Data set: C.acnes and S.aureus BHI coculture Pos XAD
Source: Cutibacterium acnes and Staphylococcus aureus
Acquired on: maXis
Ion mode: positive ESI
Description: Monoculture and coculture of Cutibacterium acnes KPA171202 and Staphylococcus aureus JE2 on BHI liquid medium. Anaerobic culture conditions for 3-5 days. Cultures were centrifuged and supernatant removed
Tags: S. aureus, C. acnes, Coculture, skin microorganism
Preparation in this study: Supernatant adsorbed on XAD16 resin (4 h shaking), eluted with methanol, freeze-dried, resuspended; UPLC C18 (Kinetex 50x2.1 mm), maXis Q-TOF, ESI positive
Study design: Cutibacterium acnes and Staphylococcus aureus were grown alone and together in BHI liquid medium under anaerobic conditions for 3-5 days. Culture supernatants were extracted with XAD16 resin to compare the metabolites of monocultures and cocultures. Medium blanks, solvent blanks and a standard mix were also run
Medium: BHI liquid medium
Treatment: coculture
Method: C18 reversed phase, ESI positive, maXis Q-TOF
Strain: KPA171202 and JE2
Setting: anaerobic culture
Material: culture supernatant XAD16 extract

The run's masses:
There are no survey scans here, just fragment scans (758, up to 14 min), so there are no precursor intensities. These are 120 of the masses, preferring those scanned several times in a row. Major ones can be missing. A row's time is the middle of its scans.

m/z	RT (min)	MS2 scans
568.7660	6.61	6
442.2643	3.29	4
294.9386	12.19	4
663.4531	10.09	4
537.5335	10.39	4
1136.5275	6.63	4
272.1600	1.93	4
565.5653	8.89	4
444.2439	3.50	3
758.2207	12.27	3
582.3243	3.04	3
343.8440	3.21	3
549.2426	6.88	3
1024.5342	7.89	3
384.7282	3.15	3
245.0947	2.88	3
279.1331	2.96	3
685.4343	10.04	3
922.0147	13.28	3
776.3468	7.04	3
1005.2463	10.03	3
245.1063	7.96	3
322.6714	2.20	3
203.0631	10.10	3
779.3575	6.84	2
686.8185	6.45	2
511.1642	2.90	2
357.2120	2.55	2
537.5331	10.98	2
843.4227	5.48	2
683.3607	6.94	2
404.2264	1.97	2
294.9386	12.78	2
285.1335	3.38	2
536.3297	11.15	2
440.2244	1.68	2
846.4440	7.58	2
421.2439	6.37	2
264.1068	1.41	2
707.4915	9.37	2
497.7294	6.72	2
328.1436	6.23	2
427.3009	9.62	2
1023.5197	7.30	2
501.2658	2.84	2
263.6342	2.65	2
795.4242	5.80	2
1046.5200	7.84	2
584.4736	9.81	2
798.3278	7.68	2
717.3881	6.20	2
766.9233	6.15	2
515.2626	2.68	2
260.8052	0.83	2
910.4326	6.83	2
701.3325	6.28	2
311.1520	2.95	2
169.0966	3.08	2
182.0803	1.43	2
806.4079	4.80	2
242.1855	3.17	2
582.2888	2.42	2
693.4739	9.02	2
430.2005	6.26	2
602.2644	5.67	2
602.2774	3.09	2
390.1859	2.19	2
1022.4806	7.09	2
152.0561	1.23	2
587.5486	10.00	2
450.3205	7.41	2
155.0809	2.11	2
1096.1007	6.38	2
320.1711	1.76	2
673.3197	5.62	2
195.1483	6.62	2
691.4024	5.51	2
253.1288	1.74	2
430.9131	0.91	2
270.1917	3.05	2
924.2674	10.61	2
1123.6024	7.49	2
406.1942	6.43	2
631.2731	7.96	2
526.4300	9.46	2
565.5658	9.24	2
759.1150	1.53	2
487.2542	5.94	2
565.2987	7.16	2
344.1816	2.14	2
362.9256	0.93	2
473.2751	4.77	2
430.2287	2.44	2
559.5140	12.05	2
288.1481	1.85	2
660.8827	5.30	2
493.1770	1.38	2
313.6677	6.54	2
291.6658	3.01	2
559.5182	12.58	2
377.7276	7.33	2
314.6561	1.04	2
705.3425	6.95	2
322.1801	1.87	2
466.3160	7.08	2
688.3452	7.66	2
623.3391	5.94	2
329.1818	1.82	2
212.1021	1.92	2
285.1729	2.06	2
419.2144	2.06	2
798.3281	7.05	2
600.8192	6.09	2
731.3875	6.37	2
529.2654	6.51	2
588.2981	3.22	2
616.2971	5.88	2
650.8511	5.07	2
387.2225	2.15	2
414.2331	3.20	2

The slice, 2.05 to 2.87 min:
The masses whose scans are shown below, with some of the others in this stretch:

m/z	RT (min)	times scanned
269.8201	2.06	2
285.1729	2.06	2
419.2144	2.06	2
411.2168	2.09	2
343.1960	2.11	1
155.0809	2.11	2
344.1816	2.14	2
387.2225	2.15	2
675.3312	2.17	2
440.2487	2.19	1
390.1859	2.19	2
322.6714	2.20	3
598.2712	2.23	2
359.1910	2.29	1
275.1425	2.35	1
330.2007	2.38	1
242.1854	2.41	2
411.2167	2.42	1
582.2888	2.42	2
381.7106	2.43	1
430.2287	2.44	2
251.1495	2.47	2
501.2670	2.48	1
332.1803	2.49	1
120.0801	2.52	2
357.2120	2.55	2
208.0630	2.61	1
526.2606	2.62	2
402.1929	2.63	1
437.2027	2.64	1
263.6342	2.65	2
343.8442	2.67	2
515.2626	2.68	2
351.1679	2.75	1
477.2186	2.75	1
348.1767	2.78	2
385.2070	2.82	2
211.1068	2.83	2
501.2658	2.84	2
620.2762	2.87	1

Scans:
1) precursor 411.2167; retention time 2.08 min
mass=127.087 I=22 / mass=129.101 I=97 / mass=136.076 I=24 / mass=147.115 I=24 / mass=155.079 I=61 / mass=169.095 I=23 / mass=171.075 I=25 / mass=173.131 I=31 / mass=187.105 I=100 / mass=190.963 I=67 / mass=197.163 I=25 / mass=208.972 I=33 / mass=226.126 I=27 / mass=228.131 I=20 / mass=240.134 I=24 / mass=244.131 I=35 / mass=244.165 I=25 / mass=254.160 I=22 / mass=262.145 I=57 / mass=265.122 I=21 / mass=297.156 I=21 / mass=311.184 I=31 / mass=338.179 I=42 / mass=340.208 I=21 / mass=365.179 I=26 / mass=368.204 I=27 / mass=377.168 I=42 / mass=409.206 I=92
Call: Small ions: 171.075 C7H11N2O3+, 136.076 C8H10NO+.

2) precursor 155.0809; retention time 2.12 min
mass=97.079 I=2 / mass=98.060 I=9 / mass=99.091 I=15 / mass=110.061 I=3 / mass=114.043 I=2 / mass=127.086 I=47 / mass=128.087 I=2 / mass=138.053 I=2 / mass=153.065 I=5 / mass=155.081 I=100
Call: [M+H]+ of C7H10N2O2; probably Cyclo-prolylglycine, O=C1NCC(=O)N2CCCC12 or a near isomer. Likely class: Carboxylic acids and derivatives.
Assigned peaks:
98.060: C5H8NO+ (C2H3NO lost)
99.091: C5H11N2+ (C2O2 lost)
127.086: C6H11N2O+ (CO lost)
155.081: precursor

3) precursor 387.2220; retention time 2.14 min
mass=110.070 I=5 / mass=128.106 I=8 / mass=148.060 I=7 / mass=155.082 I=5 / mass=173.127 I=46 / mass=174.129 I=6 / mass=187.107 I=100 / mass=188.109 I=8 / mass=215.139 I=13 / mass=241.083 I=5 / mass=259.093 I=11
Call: Tentative composition C17H31N4O6+.
Assigned peaks:
110.070: C5H8N3+
128.106: C7H14NO+
148.060: C5H10NO4+
155.082: C7H11N2O2+
173.127: C8H17N2O2+
187.107: C8H15N2O3+
215.139: C10H19N2O3+

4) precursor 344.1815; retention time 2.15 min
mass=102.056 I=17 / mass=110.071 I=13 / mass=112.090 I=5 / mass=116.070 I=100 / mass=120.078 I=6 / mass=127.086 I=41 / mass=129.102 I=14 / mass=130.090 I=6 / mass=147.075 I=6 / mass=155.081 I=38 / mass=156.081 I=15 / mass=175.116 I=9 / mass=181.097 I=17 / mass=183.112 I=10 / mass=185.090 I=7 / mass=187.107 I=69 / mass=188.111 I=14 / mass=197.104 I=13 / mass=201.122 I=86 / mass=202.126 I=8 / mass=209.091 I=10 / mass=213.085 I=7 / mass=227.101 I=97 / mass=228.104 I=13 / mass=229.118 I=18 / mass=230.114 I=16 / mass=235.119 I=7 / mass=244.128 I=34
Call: Tentative composition C15H26N3O6+.
Assigned peaks:
110.071: C5H8N3+
116.070: C5H10NO2+
127.086: C6H11N2O+
129.102: C6H13N2O+
155.081: C7H11N2O2+
156.081: C11H10N+
181.097: C9H13N2O2+
183.112: C9H15N2O2+
185.090: C8H13N2O3+
187.107: C8H15N2O3+
197.104: C10H15NO3+•
201.122: C9H17N2O3+
209.091: C10H13N2O3+
213.085: C9H13N2O4+
227.101: C10H15N2O4+
229.118: C10H17N2O4+
244.128: C10H18N3O4+

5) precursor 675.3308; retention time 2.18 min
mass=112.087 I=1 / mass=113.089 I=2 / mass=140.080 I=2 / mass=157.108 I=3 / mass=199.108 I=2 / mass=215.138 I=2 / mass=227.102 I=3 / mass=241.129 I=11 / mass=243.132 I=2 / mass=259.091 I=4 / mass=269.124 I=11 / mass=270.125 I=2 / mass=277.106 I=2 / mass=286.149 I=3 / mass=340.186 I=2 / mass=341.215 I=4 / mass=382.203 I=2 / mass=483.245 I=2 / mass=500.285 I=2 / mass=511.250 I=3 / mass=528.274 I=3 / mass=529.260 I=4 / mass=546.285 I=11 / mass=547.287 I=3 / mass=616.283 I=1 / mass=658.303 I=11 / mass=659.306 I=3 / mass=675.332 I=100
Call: Ion C27H47N8O12+, likely [M+H]+ of C27H46N8O12; structure open.
Assigned peaks:
112.087: C5H10N3+
140.080: C6H10N3O+
157.108: C6H13N4O+
199.108: C9H15N2O3+
215.138: C10H19N2O3+
241.129: C10H17N4O3+
382.203: C12H28N7O7+
483.245: C22H35N4O8+
546.285: C22H40N7O9+
616.283: C26H42N5O12+ (CH5N3 lost)
658.303: C27H44N7O12+ (NH3 lost)
675.332: precursor
Chance of each structure for C27H46N8O12 [M+H]+:
CC(C)CC(NC(=O)C(CCC(=O)O)NC(=O)C(N)CCCN=C(N)N)C(=O)NC(CCC(=O)O)C(=O)NC(CCC(=O)O)C(=O)O (16%)
CCC(C)C(NC(=O)C(CCC(=O)O)NC(=O)C(N)CCCNC(=N)N)C(=O)NC(CCC(=O)O)C(=O)NC(CCC(=O)O)C(=O)O (in silico) (5%)
not listed (79%)

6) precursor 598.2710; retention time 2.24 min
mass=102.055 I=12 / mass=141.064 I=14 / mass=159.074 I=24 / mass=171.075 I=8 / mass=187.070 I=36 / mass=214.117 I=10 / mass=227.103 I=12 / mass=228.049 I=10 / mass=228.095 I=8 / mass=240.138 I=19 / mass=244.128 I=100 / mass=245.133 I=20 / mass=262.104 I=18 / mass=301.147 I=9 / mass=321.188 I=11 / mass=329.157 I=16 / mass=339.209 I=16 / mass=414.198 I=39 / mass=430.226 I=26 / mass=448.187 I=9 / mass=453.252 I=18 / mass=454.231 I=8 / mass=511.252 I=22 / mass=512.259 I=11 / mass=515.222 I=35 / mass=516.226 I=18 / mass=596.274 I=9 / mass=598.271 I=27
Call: Small ions: 171.075 C7H11N2O3+, 102.055 C4H8NO2+.

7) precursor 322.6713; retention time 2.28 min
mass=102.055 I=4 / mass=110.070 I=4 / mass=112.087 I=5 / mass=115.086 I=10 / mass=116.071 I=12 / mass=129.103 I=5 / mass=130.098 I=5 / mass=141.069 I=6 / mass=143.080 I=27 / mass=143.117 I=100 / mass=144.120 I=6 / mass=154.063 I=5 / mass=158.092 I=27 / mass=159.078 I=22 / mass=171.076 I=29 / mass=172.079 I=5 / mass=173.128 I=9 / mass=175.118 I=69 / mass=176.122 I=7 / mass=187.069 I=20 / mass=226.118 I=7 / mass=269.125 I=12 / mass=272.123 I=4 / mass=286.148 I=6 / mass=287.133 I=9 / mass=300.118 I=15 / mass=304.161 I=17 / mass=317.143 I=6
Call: Small ions: 116.071 C5H10NO2+, 115.086 C5H11N2O+.

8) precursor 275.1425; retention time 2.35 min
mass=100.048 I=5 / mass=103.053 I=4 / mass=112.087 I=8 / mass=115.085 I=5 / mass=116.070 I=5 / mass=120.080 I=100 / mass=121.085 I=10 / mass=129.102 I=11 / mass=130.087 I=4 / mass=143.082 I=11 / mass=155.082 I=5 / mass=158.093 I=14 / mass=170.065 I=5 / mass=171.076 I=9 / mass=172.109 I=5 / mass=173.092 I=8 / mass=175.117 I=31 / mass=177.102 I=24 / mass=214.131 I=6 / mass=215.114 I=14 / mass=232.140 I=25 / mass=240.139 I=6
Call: Small ions: 171.076 C7H11N2O3+, 129.102 C6H13N2O+, 116.070 C5H10NO2+.

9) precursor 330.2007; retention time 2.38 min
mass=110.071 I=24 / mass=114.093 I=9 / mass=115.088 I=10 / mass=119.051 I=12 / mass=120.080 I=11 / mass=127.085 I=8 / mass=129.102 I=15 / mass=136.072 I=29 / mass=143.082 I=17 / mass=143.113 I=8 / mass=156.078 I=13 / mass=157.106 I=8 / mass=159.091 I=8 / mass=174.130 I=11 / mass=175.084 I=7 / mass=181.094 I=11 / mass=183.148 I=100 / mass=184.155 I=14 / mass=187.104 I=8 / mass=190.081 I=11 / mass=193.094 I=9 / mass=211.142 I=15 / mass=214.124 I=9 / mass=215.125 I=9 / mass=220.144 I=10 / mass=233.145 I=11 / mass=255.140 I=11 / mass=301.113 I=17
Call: Ion C15H28N3O5+, likely [M+H]+ of C15H27N3O5; structure open. A better scan would help confirm this.
Assigned peaks:
110.071: C5H8N3+
120.080: C8H10N+
127.085: C6H11N2O+
129.102: C6H13N2O+
136.072: C3H10N3O3+
143.082: C6H11N2O2+
159.091: C10H11N2+
183.148: C10H19N2O+
190.081: C6H12N3O4+
211.142: C11H19N2O2+
220.144: C12H18N3O+

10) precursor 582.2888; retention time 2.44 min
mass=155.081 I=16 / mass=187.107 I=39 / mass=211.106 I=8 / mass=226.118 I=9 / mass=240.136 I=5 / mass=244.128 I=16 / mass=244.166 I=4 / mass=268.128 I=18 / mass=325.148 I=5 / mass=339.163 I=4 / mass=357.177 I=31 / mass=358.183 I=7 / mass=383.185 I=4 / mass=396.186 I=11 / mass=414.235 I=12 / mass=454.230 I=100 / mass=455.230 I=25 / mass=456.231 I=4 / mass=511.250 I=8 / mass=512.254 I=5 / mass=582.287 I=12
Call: Ion C25H40N7O9+, likely [M+H]+ of C25H39N7O9; structure open.
Assigned peaks:
155.081: C7H11N2O2+
187.107: C8H15N2O3+
211.106: C10H15N2O3+
226.118: C10H16N3O3+
396.186: C17H26N5O6+
454.230: C20H32N5O7+
511.250: C22H35N6O8+ (C3H5NO lost)
582.287: precursor
Chance of each structure for C25H39N7O9 [M+H]+:
CC(N)C(=O)NCC(=O)N1CCCC1C(=O)N1CC(O)CC1C(=O)NCC(=O)N1CCCC1C(=O)NC(C)C(=O)O (in silico) (16%)
not listed (84%)

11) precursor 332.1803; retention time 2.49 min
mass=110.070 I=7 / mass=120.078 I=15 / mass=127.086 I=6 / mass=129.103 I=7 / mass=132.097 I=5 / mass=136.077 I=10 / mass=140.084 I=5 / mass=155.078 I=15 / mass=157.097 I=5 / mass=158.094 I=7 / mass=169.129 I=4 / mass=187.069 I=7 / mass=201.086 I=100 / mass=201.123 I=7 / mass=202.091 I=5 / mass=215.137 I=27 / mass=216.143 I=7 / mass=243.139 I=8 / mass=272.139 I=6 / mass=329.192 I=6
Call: Tentative composition C14H26N3O6+.
Assigned peaks:
110.070: C5H8N3+
127.086: C6H11N2O+
129.103: C6H13N2O+
157.097: C7H13N2O2+
201.086: C8H13N2O4+
201.123: C9H17N2O3+
215.137: C10H19N2O3+

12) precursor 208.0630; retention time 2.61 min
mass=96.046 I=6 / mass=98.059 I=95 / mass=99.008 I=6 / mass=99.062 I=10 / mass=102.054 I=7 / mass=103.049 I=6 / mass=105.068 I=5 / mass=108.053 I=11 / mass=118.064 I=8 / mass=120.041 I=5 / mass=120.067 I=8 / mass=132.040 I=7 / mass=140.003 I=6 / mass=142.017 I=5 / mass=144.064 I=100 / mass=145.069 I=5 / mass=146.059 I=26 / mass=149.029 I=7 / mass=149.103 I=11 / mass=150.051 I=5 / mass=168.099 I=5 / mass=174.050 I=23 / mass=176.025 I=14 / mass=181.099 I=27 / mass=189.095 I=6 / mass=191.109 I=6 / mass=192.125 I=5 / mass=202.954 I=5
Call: The ion is C7H14NO4S+. A better scan would help confirm this. Much of the strong signal is not assigned to this ion.

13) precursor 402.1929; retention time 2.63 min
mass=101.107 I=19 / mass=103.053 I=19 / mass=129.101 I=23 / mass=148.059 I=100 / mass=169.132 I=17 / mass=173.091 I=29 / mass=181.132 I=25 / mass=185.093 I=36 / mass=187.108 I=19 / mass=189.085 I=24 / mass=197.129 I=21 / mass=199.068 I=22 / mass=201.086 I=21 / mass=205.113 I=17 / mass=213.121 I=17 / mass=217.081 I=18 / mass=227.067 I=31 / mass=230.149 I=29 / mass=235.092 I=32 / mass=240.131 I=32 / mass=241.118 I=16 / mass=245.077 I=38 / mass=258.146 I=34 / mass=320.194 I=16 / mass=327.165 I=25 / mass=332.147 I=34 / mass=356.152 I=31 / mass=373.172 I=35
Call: Small ions: 173.091 C7H13N2O3+, 103.053 C8H7+, 101.107 C5H13N2+.

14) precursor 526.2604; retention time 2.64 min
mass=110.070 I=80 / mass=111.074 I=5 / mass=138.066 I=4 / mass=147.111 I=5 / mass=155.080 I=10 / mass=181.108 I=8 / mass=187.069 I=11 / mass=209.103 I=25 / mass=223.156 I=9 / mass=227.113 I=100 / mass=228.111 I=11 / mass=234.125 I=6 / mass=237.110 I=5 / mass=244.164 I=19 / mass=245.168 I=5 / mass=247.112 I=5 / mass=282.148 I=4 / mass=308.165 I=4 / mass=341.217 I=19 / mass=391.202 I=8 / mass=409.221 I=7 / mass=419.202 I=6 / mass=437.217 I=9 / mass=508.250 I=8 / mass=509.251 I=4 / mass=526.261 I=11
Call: Tentatively CC(C)CC(NC(=O)CNC(=O)C(N)CCC(=O)O)C(=O)NC(Cc1cnc[nH]1)C(=O)NC(C)C(=O)O or a related isomer (C22H35N7O8, [M+H]+).
Assigned peaks:
110.070: C5H8N3+
138.066: C6H8N3O+
181.108: C8H13N4O+
187.069: C5H9N5O3+•
209.103: C9H13N4O2+
237.110: C13H17O4+
244.164: C11H22N3O3+
247.112: C7H15N6O4+
282.148: C18H20NO2+
419.202: C19H27N6O5+
508.250: C22H34N7O7+ (H2O lost)
526.261: precursor
Chance of each structure for C22H35N7O8 [M+H]+:
CC(C)CC(NC(=O)CNC(=O)C(N)CCC(=O)O)C(=O)NC(Cc1cnc[nH]1)C(=O)NC(C)C(=O)O (24%)
CCC(C)C(NC(=O)CNC(=O)C(N)CCC(=O)O)C(=O)NC(Cc1cnc[nH]1)C(=O)NC(C)C(=O)O (in silico) (3%)
not listed (73%)

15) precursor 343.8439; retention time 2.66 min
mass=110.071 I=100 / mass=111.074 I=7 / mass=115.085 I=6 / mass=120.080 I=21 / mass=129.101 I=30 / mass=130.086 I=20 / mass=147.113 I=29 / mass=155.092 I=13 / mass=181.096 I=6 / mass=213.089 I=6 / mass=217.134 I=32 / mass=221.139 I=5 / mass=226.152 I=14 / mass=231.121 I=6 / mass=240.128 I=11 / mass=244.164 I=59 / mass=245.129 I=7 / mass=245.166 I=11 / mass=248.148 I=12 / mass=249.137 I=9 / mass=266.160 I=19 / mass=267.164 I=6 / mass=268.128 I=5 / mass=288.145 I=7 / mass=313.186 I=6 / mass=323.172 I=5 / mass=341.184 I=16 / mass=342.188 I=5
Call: Small ions: 120.080 C8H10N+, 115.085 C5H11N2O+.

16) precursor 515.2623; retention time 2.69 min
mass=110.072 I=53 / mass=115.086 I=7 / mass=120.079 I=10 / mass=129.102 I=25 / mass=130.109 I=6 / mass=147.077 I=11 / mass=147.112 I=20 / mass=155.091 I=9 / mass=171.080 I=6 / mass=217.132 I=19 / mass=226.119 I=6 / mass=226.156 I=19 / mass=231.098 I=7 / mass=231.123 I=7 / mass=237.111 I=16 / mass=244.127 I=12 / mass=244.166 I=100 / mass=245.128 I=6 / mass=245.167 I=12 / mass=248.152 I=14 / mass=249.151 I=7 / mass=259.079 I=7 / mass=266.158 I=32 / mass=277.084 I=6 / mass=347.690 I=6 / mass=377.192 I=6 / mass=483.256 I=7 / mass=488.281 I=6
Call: Small ions: 147.112 C6H15N2O2+, 120.079 C8H10N+, 115.086 C5H11N2O+.

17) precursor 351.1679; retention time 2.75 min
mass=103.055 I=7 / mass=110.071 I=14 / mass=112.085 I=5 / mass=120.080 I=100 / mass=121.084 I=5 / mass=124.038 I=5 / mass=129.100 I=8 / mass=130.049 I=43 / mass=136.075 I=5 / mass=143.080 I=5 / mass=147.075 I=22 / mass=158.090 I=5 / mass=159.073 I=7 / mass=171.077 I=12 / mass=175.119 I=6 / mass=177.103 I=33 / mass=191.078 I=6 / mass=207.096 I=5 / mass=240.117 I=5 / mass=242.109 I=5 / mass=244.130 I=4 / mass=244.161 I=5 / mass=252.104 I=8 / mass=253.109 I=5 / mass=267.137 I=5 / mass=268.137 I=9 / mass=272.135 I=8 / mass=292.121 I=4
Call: Tentatively Gly-Phe-Gln, NCC(=O)NC(Cc1ccccc1)C(=O)NC(CCC(N)=O)C(=O)O or a related isomer (C16H22N4O5, [M+H]+).
Assigned peaks:
110.071: C5H8N3+
120.080: C8H10N+
124.038: C6H6NO2+
130.049: C5H8NO3+
136.075: C8H10NO+
171.077: C7H11N2O3+
175.119: C6H15N4O2+
177.103: C10H13N2O+
207.096: C7H15N2O5+
253.109: C14H13N4O+
Chance of each structure for C16H22N4O5 [M+H]+:
Gly-Phe-Gln, NCC(=O)NC(Cc1ccccc1)C(=O)NC(CCC(N)=O)C(=O)O (35%)
not listed (65%)

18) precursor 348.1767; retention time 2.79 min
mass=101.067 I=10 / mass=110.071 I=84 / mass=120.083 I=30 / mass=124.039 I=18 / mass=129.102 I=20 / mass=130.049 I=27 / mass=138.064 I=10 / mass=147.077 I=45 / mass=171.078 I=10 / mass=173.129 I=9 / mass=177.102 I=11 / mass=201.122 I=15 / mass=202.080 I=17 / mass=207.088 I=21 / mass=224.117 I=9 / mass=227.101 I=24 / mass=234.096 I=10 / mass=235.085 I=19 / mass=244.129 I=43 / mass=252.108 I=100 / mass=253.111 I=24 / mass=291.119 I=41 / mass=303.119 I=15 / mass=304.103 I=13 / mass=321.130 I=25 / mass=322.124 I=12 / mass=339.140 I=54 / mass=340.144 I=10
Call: Mass differences fit C2H7N to 303.119. Small ions: 130.049 C5H8NO3+, 129.102 C6H13N2O+, 124.039 C6H6NO2+.

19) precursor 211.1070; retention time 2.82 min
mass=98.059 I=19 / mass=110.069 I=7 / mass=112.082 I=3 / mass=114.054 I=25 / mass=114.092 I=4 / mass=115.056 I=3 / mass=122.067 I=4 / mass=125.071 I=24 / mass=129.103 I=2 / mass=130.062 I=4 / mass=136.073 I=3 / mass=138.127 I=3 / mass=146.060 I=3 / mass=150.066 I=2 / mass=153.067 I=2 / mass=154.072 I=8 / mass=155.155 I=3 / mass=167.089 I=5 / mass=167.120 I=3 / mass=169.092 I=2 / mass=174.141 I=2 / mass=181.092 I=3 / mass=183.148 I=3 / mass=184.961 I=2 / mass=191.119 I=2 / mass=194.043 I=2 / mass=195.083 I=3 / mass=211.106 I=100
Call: Ion C10H15N2O3+, likely [M+H]+ of C10H14N2O3; structure open. A better scan would help confirm this.
Assigned peaks:
98.059: C5H8NO+
114.054: C5H8NO2+ (C5H7NO lost)
125.071: C6H9N2O+ (C4H6O2 lost)
146.060: C9H8NO+
154.072: C7H10N2O2+•
211.106: precursor

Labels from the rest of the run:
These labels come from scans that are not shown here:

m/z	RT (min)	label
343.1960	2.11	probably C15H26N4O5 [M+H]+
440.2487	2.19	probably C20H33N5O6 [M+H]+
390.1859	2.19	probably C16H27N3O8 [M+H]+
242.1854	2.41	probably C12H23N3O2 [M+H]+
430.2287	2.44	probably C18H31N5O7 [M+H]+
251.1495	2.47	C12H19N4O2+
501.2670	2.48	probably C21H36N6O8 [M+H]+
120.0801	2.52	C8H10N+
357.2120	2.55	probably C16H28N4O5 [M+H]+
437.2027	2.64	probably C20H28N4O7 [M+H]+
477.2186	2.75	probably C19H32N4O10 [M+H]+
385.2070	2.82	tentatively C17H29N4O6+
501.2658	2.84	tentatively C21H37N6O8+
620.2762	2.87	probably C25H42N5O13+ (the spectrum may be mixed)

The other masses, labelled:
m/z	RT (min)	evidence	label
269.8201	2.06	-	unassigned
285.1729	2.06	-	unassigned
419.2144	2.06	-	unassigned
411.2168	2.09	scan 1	unassigned
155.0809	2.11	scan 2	likely Cyclo-prolylglycine or an isomer, C7H10N2O2 [M+H]+
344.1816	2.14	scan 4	tentatively C15H26N3O6+
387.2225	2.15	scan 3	tentatively C17H31N4O6+
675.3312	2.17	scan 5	probably C27H46N8O12 [M+H]+
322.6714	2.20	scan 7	unassigned
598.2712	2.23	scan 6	unassigned
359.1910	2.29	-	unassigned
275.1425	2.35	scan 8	unassigned
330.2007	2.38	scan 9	probably C15H27N3O5 [M+H]+
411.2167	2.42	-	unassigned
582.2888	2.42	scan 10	probably C25H39N7O9 [M+H]+
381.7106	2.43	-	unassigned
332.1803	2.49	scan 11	tentatively C14H26N3O6+
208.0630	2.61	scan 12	probably C7H14NO4S+ (the spectrum may be mixed)
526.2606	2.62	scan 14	tentatively CC(C)CC(NC(=O)CNC(=O)C(N)CCC(=O)O)C(=O)NC(Cc1cnc[nH]1)C(=O)NC(C)C(=O)O or an isomer, C22H35N7O8 [M+H]+
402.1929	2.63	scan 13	unassigned
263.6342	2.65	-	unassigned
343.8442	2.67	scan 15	unassigned
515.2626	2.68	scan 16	unassigned
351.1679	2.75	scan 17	tentatively Gly-Phe-Gln or an isomer, C16H22N4O5 [M+H]+
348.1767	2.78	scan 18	unassigned
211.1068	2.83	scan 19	probably C10H14N2O3 [M+H]+